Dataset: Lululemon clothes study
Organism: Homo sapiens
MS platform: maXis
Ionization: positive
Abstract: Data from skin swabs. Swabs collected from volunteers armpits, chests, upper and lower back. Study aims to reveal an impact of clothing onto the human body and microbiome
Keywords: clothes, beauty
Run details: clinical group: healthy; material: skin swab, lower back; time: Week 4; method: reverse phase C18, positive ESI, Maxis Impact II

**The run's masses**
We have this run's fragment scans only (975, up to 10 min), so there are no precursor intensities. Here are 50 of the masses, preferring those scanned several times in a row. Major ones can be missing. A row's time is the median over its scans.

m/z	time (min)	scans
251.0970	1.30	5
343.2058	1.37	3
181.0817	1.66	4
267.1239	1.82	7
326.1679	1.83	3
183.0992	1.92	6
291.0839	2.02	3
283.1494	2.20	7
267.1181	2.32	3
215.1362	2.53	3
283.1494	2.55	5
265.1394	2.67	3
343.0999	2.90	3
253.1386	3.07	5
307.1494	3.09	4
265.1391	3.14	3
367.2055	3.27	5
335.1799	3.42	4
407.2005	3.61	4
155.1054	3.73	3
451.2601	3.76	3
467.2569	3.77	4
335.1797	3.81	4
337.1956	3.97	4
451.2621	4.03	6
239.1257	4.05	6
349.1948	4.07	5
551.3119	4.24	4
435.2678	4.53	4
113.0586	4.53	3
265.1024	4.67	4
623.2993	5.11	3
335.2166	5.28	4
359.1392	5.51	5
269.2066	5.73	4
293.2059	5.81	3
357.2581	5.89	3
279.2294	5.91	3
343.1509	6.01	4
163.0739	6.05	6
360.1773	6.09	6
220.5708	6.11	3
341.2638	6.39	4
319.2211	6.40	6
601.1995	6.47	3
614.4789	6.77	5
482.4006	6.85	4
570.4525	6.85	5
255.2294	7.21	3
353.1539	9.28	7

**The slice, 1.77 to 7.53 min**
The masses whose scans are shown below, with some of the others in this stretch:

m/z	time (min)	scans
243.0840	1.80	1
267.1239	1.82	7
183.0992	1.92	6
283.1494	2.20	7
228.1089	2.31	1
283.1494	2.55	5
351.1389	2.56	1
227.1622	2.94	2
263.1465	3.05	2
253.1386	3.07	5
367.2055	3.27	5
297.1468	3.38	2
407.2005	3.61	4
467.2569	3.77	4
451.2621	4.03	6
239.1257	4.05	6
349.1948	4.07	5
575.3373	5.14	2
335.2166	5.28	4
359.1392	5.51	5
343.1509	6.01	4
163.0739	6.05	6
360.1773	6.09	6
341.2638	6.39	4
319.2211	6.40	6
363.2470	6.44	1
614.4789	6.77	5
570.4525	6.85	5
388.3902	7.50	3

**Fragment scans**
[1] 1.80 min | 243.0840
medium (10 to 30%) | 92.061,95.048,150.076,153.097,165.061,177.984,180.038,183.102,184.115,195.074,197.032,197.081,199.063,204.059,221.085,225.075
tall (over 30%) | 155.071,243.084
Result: Losses from the precursor: H2O to 225.075, CH2O2 to 197.081. Formula: undetermined. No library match.

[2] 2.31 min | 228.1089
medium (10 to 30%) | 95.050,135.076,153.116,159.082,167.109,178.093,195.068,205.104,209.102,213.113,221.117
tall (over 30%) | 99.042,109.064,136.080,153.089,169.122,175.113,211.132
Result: Formula: undetermined. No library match.

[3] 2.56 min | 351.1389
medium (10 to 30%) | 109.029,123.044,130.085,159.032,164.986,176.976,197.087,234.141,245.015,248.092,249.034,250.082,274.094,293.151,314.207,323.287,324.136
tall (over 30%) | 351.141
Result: Best ion formula, uncertain: C16H24NaO7+. Another ion of the same compound would help confirm this. Much of the strong signal is not assigned to this ion.

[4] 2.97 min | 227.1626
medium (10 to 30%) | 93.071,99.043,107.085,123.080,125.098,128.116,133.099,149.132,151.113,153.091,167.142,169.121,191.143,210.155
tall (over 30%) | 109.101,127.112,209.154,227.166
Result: Ion formula C13H23O3+; adduct and structure open. Estimated probability 1.00.
Peaks:
  227.166 precursor
  209.154 C13H21O2+
  191.143 C13H19O+
  169.121 C10H17O2+
  167.142 C11H19O+
  153.091 C9H13O2+
  151.113 C10H15O+
  149.132 C11H17+
  127.112 C8H15O+
  125.098 C8H13O+
  123.080 C8H11O+
  109.101 C8H13+
  107.085 C8H11+
  99.043 C5H7O2+
  93.071 C7H9+

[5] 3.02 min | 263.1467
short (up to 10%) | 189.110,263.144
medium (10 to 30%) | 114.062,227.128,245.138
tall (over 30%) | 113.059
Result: Ion C12H23O6+, likely [M+H]+ of C12H22O6; structure open. Estimated probability 0.95.
Peaks:
  245.138 C12H21O5+
  227.128 C12H19O4+
  189.110 C9H17O4+
  113.059 C6H9O2+

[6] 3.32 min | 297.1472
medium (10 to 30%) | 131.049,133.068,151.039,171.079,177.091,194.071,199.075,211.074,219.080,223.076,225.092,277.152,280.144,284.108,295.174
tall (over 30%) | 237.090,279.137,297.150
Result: Best ion formula, uncertain: C19H21O3+. Estimated probability 0.83.
Peaks:
  297.150 precursor
  279.137 C19H19O2+
  237.090 C16H13O2+
  225.092 C15H13O2+
  223.076 C15H11O2+
  219.080 C16H11O+
  211.074 C14H11O2+
  199.075 C13H11O2+
  177.091 C11H13O2+
  171.079 C12H11O+
  151.039 C8H7O3+
  131.049 C9H7O+

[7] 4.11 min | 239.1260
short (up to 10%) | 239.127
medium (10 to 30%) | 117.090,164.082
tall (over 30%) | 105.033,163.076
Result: Ion C13H19O4+, likely [M+H]+ of C13H18O4; structure open. Estimated probability 0.96. Likely class: Benzene and substituted derivatives.
Peaks:
  239.127 precursor
  163.076 C10H11O2+
  117.090 C6H13O2+
  105.033 C7H5O+

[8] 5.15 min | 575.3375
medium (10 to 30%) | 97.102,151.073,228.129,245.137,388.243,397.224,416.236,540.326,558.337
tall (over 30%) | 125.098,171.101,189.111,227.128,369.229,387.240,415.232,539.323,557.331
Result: Ion C29H51O11+, likely [M+H]+ of C29H50O11; structure open. Estimated probability 0.93.
Peaks:
  557.331 C29H49O10+
  539.323 C29H47O9+
  415.232 C21H35O8+
  397.224 C21H33O7+
  387.240 C20H35O7+
  369.229 C20H33O6+
  245.137 C12H21O5+
  227.128 C12H19O4+
  189.111 C9H17O4+
  171.101 C9H15O3+
  97.102 C7H13+

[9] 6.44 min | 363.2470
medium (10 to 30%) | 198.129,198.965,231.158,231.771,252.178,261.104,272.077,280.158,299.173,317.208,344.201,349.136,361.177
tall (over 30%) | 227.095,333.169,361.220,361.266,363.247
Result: Losses from the precursor: C2H6O to 317.208. Formula: undetermined. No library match.

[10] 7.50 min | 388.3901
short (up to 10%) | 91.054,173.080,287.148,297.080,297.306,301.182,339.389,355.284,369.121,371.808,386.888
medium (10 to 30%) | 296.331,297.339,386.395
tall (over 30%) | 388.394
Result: Likely N-Benzyldimethylstearyl ammonium, CCCCCCCCCCCCCCCCCC[N+](C)(C)Cc1ccccc1 or a close isomer (C27H50N, [M]+).

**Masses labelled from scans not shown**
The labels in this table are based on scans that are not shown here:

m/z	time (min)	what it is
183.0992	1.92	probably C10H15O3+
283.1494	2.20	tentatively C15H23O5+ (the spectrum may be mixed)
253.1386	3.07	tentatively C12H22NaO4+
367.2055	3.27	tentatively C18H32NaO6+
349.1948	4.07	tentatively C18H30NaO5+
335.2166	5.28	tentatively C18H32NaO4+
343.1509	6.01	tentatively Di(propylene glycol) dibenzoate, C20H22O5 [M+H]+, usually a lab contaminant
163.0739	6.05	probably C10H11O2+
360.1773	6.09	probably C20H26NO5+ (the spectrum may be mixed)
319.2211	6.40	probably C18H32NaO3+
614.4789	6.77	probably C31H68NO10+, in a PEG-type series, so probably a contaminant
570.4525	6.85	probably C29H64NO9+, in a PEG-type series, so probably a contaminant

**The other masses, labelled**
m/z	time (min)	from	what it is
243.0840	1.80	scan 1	unknown
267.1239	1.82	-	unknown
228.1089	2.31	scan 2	unknown
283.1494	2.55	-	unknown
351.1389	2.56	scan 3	tentatively C16H24NaO7+ (the spectrum may be mixed)
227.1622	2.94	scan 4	C13H23O3+
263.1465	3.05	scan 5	probably C12H22O6 [M+H]+
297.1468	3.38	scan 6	tentatively C19H21O3+
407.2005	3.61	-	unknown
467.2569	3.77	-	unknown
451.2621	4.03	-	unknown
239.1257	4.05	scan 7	probably C13H18O4 [M+H]+
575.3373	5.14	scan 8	probably C29H50O11 [M+H]+
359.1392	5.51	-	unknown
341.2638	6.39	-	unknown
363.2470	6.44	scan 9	unknown
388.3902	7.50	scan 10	likely N-Benzyldimethylstearyl ammonium or an isomer, C27H50N [M]+, usually a lab contaminant